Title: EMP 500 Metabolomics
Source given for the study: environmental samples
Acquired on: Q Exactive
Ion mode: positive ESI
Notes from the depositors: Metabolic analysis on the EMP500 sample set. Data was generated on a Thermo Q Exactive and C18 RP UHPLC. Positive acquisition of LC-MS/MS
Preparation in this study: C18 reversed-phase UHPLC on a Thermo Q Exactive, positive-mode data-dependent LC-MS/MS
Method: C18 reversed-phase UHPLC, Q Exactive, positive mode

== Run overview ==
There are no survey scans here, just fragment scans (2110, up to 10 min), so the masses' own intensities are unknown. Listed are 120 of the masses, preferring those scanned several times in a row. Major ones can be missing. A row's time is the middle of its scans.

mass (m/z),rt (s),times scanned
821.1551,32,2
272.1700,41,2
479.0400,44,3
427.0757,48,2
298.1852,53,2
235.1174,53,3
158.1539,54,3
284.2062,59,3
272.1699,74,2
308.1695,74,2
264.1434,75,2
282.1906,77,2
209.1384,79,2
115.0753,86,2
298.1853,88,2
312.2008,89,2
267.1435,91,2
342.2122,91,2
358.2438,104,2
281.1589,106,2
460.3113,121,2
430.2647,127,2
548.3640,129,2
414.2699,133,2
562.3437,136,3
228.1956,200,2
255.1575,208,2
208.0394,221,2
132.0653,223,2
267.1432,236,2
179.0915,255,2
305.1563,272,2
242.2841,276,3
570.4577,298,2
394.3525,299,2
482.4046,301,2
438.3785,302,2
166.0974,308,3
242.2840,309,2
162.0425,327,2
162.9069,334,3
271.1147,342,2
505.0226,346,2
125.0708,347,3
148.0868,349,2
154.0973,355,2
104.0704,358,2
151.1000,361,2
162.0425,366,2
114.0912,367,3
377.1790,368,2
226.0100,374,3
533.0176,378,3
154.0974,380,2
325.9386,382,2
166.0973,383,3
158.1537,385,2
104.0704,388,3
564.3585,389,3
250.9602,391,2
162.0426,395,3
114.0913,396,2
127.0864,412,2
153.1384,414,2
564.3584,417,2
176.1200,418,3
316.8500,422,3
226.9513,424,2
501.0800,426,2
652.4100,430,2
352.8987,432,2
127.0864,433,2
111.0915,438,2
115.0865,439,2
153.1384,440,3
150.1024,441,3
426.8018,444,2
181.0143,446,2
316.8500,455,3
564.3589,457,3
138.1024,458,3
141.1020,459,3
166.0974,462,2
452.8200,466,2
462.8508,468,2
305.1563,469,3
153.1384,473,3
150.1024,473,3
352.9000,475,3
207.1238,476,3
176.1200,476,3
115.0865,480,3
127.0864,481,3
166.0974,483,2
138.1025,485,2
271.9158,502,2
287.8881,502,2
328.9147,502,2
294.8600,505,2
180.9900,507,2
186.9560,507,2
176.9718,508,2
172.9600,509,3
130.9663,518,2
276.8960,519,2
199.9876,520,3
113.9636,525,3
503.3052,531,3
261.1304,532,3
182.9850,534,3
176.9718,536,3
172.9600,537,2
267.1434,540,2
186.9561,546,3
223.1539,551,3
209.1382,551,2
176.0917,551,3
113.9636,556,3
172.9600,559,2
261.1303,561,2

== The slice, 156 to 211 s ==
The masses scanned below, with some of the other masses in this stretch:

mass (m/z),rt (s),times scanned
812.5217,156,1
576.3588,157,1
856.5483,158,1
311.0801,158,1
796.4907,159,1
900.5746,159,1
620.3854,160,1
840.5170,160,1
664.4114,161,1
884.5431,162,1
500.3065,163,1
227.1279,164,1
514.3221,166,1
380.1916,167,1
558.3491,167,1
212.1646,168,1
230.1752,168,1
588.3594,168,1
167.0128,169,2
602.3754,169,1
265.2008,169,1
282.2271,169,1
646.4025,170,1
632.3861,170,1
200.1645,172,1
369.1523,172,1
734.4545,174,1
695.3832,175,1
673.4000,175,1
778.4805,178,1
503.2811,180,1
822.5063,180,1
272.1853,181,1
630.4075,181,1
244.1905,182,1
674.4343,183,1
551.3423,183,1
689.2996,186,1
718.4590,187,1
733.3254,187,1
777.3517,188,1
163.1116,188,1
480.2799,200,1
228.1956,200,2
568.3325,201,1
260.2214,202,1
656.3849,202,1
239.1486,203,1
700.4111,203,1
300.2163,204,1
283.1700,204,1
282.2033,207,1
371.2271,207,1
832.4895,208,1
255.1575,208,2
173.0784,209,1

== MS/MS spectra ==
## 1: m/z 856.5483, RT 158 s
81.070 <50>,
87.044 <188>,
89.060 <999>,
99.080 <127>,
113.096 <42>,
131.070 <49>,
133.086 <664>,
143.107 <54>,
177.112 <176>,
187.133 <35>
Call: Ion formula probably C38H82NO19+. Confidence 0.66.
Fragment ions:
- m/z 81.070 C6H9+
- m/z 87.044 C4H7O2+
- m/z 89.060 C4H9O2+
- m/z 99.080 C6H11O+
- m/z 113.096 C7H13O+
- m/z 131.070 C6H11O3+
- m/z 143.107 C8H15O2+
- m/z 177.112 C8H17O4+
Chance of each structure for C38H78O19 [M+NH4]+:
- CCC(CO)(COCCOCCOCCOCCOCCOCCOCCOCCO)COCCOCCOCCOCCOCCOCCOCCOCCO (in silico): 0.08
- OCCOCCOCCOCCOCCOCCOCCOCCOCCCCOCCOCCOCCOCCOCCOCCOCCOCCOCCO: 0.04
- other: 0.88

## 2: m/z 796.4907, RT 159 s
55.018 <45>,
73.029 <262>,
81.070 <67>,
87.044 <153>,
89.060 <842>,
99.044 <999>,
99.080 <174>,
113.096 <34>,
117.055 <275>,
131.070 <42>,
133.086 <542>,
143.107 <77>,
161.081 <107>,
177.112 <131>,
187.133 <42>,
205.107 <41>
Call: C35H74NO18+; most likely C35H70O18 as [M+NH4]+. No structure assigned. Confidence 0.71.
Fragment ions:
- m/z 55.018 C3H3O+
- m/z 73.029 C3H5O2+
- m/z 81.070 C6H9+
- m/z 87.044 C4H7O2+
- m/z 89.060 C4H9O2+
- m/z 99.044 C5H7O2+
- m/z 99.080 C6H11O+
- m/z 117.055 C5H9O3+
- m/z 131.070 C6H11O3+
- m/z 143.107 C8H15O2+
- m/z 161.081 C7H13O4+
- m/z 177.112 C8H17O4+
- m/z 187.133 C10H19O3+
- m/z 205.107 C9H17O5+

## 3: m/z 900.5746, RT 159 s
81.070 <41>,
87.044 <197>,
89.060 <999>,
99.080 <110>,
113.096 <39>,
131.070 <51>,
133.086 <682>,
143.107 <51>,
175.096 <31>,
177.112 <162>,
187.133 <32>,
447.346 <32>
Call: Ion formula probably C40H86NO20+. Confidence 0.51.
Fragment ions:
- m/z 81.070 C6H9+
- m/z 87.044 C4H7O2+
- m/z 89.060 C4H9O2+
- m/z 99.080 C6H11O+
- m/z 131.070 C6H11O3+
- m/z 143.107 C8H15O2+
- m/z 177.112 C8H17O4+

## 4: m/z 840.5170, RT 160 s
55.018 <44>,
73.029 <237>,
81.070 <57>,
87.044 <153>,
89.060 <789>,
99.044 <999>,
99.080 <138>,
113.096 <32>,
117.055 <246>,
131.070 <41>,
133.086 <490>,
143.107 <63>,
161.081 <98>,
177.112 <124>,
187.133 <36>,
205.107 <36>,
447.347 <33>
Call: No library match. Formula: undetermined. Small ions: 161.081 C7H13O4+, 143.107 C8H15O2+, 117.055 C5H9O3+, 99.080 C6H11O+, 99.044 C5H7O2+, 89.060 C4H9O2+, 87.044 C4H7O2+, 81.070 C6H9+, 73.029 C3H5O2+. Possible markers: 89.060 (polyethylene glycol unit).

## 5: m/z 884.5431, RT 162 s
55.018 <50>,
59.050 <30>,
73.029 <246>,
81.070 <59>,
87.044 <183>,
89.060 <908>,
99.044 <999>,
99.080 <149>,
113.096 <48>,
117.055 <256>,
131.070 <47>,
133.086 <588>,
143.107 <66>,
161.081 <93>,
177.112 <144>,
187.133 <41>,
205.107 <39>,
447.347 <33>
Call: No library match. Formula: undetermined. Small ions: 161.081 C7H13O4+, 143.107 C8H15O2+, 117.055 C5H9O3+, 99.080 C6H11O+, 99.044 C5H7O2+, 89.060 C4H9O2+, 87.044 C4H7O2+, 81.070 C6H9+, 73.029 C3H5O2+. Possible markers: 89.060 (polyethylene glycol unit).

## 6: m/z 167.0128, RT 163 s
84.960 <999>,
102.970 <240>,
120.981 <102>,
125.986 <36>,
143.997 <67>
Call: Reads as inorganic or metal-containing ion. Confidence 0.80.

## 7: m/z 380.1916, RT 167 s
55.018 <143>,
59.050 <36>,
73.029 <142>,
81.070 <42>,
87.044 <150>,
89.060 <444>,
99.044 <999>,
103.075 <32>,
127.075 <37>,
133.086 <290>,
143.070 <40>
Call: C16H30NO9+; most likely C16H26O9 as [M+NH4]+. No structure assigned. A better scan would help confirm this. Confidence 0.81.
Fragment ions:
- m/z 55.018 C3H3O+
- m/z 73.029 C3H5O2+
- m/z 81.070 C6H9+
- m/z 87.044 C4H7O2+
- m/z 89.060 C4H9O2+
- m/z 99.044 C5H7O2+
Chance of each structure for C16H26O9 [M+NH4]+:
- CC(O)CC(=O)OC(C)CC(=O)OC(C)CC(=O)OC(C)CC(=O)O: 0.45
- CCC(O)C(=O)OC(CC)C(=O)OC(CC)C(=O)OC(CC)C(=O)O: 0.04
- other: 0.51

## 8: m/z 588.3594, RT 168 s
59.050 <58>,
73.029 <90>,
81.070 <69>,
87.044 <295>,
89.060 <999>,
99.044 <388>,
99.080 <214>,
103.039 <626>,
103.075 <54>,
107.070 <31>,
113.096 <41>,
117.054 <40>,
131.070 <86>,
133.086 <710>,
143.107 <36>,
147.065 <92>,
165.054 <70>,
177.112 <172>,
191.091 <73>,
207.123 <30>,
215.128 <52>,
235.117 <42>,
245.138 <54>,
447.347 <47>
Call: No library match. Formula candidates: C26H54NO13+, score 0.89. The first would be C26H50O13 as [M+NH4]+. If C26H54NO13+: assigned product ions: 245.138 C12H21O5+, 235.117 C10H19O6+, 215.128 C11H19O4+, 191.091 C8H15O5+, 177.112 C8H17O4+, 165.054 C9H9O3+, 147.065 C6H11O4+, 131.070 C6H11O3+, 113.096 C7H13O+, 103.075 C5H11O2+, 103.039 C4H7O3+, 99.080 C6H11O+, 99.044 C5H7O2+, 89.060 C4H9O2+, 87.044 C4H7O2+, 81.070 C6H9+, 73.029 C3H5O2+, 59.050 C3H7O+.

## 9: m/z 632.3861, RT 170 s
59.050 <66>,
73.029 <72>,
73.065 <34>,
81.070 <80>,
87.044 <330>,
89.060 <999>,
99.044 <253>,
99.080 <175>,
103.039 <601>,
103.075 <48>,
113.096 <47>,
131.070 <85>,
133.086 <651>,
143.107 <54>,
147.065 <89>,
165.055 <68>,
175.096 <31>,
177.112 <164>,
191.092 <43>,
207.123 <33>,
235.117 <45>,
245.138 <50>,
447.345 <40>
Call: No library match. Formula: undetermined. Small ions: 147.065 C6H11O4+, 143.107 C8H15O2+, 131.070 C6H11O3+, 103.039 C4H7O3+, 99.080 C6H11O+, 99.044 C5H7O2+, 89.060 C4H9O2+, 87.044 C4H7O2+, 81.070 C6H9+, 73.029 C3H5O2+, 59.050 C3H7O+. Possible markers: 89.060 (polyethylene glycol unit).

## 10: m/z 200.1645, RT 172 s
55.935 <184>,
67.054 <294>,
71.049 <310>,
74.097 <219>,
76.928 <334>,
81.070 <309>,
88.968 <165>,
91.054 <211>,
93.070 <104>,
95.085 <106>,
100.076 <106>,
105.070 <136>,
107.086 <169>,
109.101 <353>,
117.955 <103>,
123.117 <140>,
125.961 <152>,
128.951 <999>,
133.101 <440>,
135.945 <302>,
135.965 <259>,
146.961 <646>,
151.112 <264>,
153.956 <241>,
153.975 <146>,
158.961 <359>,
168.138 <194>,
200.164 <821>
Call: Ion formula probably C11H22NO2+.

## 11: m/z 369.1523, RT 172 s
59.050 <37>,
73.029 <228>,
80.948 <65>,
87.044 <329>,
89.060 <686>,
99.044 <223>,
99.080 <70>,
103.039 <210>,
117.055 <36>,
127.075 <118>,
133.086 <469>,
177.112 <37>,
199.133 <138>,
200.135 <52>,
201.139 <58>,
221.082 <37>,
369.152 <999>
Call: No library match. Formula: undetermined. Small ions: 127.075 C7H11O2+, 103.039 C4H7O3+, 99.080 C6H11O+, 99.044 C5H7O2+, 89.060 C4H9O2+, 87.044 C4H7O2+, 73.029 C3H5O2+, 59.050 C3H7O+. Possible markers: 89.060 (polyethylene glycol unit).

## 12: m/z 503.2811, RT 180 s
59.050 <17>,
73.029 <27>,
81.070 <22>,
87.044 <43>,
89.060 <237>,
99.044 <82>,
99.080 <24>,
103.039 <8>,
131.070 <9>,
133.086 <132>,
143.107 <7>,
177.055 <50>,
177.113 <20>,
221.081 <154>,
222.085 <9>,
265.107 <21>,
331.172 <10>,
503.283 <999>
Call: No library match. Formula: undetermined. Small ions: 99.080 C6H11O+, 99.044 C5H7O2+, 89.060 C4H9O2+, 87.044 C4H7O2+, 81.070 C6H9+, 73.029 C3H5O2+, 59.050 C3H7O+. Possible markers: 89.060 (polyethylene glycol unit).

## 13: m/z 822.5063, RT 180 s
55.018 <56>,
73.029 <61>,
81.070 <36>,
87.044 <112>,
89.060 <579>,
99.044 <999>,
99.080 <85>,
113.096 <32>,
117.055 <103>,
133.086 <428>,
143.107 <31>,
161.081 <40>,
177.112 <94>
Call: C37H76NO18+; most likely C37H72O18 as [M+NH4]+. No structure assigned. Confidence 0.90.
Fragment ions:
- m/z 55.018 C3H3O+
- m/z 73.029 C3H5O2+
- m/z 87.044 C4H7O2+
- m/z 89.060 C4H9O2+
- m/z 99.044 C5H7O2+
- m/z 99.080 C6H11O+
- m/z 117.055 C5H9O3+
- m/z 177.112 C8H17O4+

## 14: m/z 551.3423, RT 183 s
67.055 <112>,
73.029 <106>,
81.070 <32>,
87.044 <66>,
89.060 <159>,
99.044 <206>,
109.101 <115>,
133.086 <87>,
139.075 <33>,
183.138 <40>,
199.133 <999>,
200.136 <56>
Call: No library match. Formula candidates: C27H51O11+, score 0.84. The first would be C27H50O11 as [M+H]+. If C27H51O11+: peaks explained: 199.133 C11H19O3+, 183.138 C11H19O2+, 109.101 C8H13+, 99.044 C5H7O2+, 89.060 C4H9O2+, 87.044 C4H7O2+, 73.029 C3H5O2+, 67.055 C5H7+.

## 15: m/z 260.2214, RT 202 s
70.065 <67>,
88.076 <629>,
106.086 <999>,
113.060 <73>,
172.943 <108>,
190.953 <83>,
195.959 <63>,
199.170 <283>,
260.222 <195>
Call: Likely N,N-bis(2-hydroxyethyl)decanamide, CCCCCCCCCC(=O)N(CCO)CCO (C14H29NO3, [M+H]+). Confidence 0.76.
Fragment ions:
- m/z 70.065 C4H8N+ (loss of C10H22O3)
- m/z 88.076 C4H10NO+ (loss of C10H20O2)
- m/z 106.086 C4H12NO2+ from *N(CCO)CCO
- m/z 113.060 C6H9O2+
- m/z 199.170 C12H23O2+ (loss of C2H7NO)
- m/z 260.222 C14H30NO3+ (precursor)
Chance of each structure for C14H29NO3 [M+H]+:
- N,N-bis(2-hydroxyethyl)decanamide, CCCCCCCCCC(=O)N(CCO)CCO: 0.76
- other: 0.24

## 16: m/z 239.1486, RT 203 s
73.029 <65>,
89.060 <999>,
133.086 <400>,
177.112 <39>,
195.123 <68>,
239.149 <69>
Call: Likely pentaethylene glycol, OCCOCCOCCOCCOCCO (C10H22O6, [M+H]+). Confidence 0.87. Class: Organooxygen compounds.
Fragment ions:
- m/z 73.029 C3H5O2+
- m/z 89.060 C4H9O2+ from *CCOCCO
- m/z 195.123 C8H19O5+ (loss of C2H4O)
- m/z 239.149 C10H23O6+ (precursor)
Chance of each structure for C10H22O6 [M+H]+:
- pentaethylene glycol, OCCOCCOCCOCCOCCO: 0.87
- other: 0.13

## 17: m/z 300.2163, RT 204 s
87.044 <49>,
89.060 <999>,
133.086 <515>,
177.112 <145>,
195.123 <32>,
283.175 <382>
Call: C16H30NO4+; most likely C16H26O4 as [M+NH4]+. No structure assigned. A better scan would help confirm this. Confidence 0.72.
Fragment ions:
- m/z 87.044 C4H7O2+

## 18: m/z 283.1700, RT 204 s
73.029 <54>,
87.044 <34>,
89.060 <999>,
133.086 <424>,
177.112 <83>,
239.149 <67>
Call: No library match. Formula: undetermined. Small ions: 89.060 C4H9O2+, 73.029 C3H5O2+. Possible markers: 89.060 (polyethylene glycol unit).

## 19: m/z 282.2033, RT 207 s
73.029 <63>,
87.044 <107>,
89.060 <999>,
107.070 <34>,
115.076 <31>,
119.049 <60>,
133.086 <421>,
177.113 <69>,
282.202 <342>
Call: Elutes with scan 15, and the two masses fit one molecule, C14H29NO3, as [M+H]+ there and [M+Na]+ here. [M+Na]+ of C14H29NO3; best candidate, uncertain: N,N-bis(2-hydroxyethyl)decanamide, CCCCCCCCCC(=O)N(CCO)CCO. Confidence 0.63. Class: Fatty Acyls. This ion alone may not settle the call.
Fragment ions:
- m/z 73.029 C3H5O2+
- m/z 87.044 C4H7O2+ (loss of C10H22NNaO)
- m/z 282.202 C14H29NNaO3+ (precursor)

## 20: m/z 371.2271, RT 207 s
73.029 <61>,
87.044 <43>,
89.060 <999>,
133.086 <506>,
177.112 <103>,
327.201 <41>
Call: Likely Octaethylene glycol, OCCOCCOCCOCCOCCOCCOCCOCCO (C16H34O9, [M+H]+). Confidence 0.73.
Fragment ions:
- m/z 73.029 C3H5O2+
- m/z 87.044 C4H7O2+
- m/z 89.060 C4H9O2+ from *CCOCCO
- m/z 177.112 C8H17O4+ from *CCOCCOCCOCCO
- m/z 327.201 C14H31O8+ (loss of C2H4O)
Chance of each structure for C16H34O9 [M+H]+:
- Octaethylene glycol, OCCOCCOCCOCCOCCOCCOCCOCCO: 0.73
- other: 0.27

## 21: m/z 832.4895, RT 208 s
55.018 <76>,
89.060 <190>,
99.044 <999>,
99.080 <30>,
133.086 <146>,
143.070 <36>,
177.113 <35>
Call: C38H74NO18+; most likely C38H70O18 as [M+NH4]+. No structure assigned. Confidence 0.74.
Fragment ions:
- m/z 55.018 C3H3O+
- m/z 89.060 C4H9O2+
- m/z 99.044 C5H7O2+

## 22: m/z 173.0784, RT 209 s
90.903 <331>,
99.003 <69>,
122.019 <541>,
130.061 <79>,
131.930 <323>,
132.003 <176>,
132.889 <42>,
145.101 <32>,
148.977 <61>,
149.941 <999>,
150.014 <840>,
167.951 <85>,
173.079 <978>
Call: Ion formula probably C6H14NaO4+. A better scan would help confirm this. Much of the strong signal is not assigned to this ion.

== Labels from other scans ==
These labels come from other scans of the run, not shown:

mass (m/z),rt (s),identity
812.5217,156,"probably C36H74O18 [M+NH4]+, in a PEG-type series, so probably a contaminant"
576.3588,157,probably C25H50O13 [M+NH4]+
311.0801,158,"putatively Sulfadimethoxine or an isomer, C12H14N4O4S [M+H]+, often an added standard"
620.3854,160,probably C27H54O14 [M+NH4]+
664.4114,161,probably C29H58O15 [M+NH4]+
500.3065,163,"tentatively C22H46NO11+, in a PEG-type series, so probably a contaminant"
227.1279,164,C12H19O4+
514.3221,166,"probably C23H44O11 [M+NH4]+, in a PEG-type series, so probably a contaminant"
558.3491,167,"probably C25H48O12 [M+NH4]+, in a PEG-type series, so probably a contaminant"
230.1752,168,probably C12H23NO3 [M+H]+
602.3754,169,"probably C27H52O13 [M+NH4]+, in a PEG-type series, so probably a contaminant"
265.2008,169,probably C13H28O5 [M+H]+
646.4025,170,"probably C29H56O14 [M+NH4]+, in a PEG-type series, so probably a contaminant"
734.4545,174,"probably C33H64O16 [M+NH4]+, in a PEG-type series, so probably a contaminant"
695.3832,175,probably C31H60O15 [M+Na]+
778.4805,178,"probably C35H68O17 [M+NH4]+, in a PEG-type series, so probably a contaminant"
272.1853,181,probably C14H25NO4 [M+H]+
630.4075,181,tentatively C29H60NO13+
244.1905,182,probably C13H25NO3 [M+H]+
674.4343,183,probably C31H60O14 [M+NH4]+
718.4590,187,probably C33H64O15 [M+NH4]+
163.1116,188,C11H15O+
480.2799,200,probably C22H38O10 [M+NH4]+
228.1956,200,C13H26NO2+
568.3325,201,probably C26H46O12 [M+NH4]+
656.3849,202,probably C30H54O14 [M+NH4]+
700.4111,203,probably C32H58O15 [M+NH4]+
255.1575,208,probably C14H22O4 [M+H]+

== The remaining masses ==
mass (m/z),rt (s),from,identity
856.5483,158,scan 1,"tentatively C38H82NO19+, in a PEG-type series, so probably a contaminant"
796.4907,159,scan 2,probably C35H70O18 [M+NH4]+
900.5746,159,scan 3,"tentatively C40H86NO20+, in a PEG-type series, so probably a contaminant"
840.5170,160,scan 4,unassigned
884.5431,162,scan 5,unassigned
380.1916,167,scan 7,probably C16H26O9 [M+NH4]+
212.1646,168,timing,probably [M+H-H2O]+ of the molecule that gives 230.1752 (C12H23NO3)
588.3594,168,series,"likely a PEG-type polymer or detergent, one of a series with steps of C2H4O"
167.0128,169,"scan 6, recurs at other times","probably an inorganic or metal-containing ion (perhaps background, or a peak's tail)"
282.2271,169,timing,probably [M+NH4]+ of the molecule that gives 265.2008 (C13H28O5)
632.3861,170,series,"likely a PEG-type polymer or detergent, one of a series with steps of C2H4O"
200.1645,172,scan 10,tentatively C11H22NO2+
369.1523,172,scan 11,unassigned
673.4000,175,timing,probably [M+H]+ of the molecule that gives 695.3832 (C31H60O15)
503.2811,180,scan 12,unassigned
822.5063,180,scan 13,"probably C37H72O18 [M+NH4]+, in a PEG-type series, so probably a contaminant"
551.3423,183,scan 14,unassigned
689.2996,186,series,"likely a PEG-type polymer or detergent, one of a series with steps of C2H4O"
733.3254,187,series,"likely a PEG-type polymer or detergent, one of a series with steps of C2H4O"
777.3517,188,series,"likely a PEG-type polymer or detergent, one of a series with steps of C2H4O"
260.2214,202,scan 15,"likely N,N-bis(2-hydroxyethyl)decanamide, C14H29NO3 [M+H]+, usually a lab contaminant"
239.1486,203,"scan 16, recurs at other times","likely pentaethylene glycol, C10H22O6 [M+H]+, usually a lab contaminant (perhaps background, or a peak's tail)"
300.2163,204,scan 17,probably C16H26O4 [M+NH4]+
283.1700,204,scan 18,unassigned
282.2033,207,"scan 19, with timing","probably [M+Na]+ of the molecule that gives 260.2214 (likely N,N-bis(2-hydroxyethyl)decanamide), usually a lab contaminant"
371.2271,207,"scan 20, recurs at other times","likely Octaethylene glycol, C16H34O9 [M+H]+, usually a lab contaminant (perhaps background, or a peak's tail)"
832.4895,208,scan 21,probably C38H70O18 [M+NH4]+
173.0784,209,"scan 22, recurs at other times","tentatively C6H14NaO4+ (the spectrum may be mixed) (perhaps background, or a peak's tail)"

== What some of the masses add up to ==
- At 168 s, 2 masses probably come from one molecule, C12H23NO3: 230.1752 [M+H]+ and 212.1646 [M+H-H2O]+.
- At 169 s, 2 masses probably come from one molecule, C13H28O5: 265.2008 [M+H]+ and 282.2271 [M+NH4]+.
- At 175 s, 2 masses probably come from one molecule, C31H60O15: 695.3832 [M+Na]+ and 673.4000 [M+H]+.
- At 202 s, 2 masses probably come from one molecule, likely N,N-bis(2-hydroxyethyl)decanamide (C14H29NO3), usually a lab contaminant: 260.2214 [M+H]+ and 282.2033 [M+Na]+.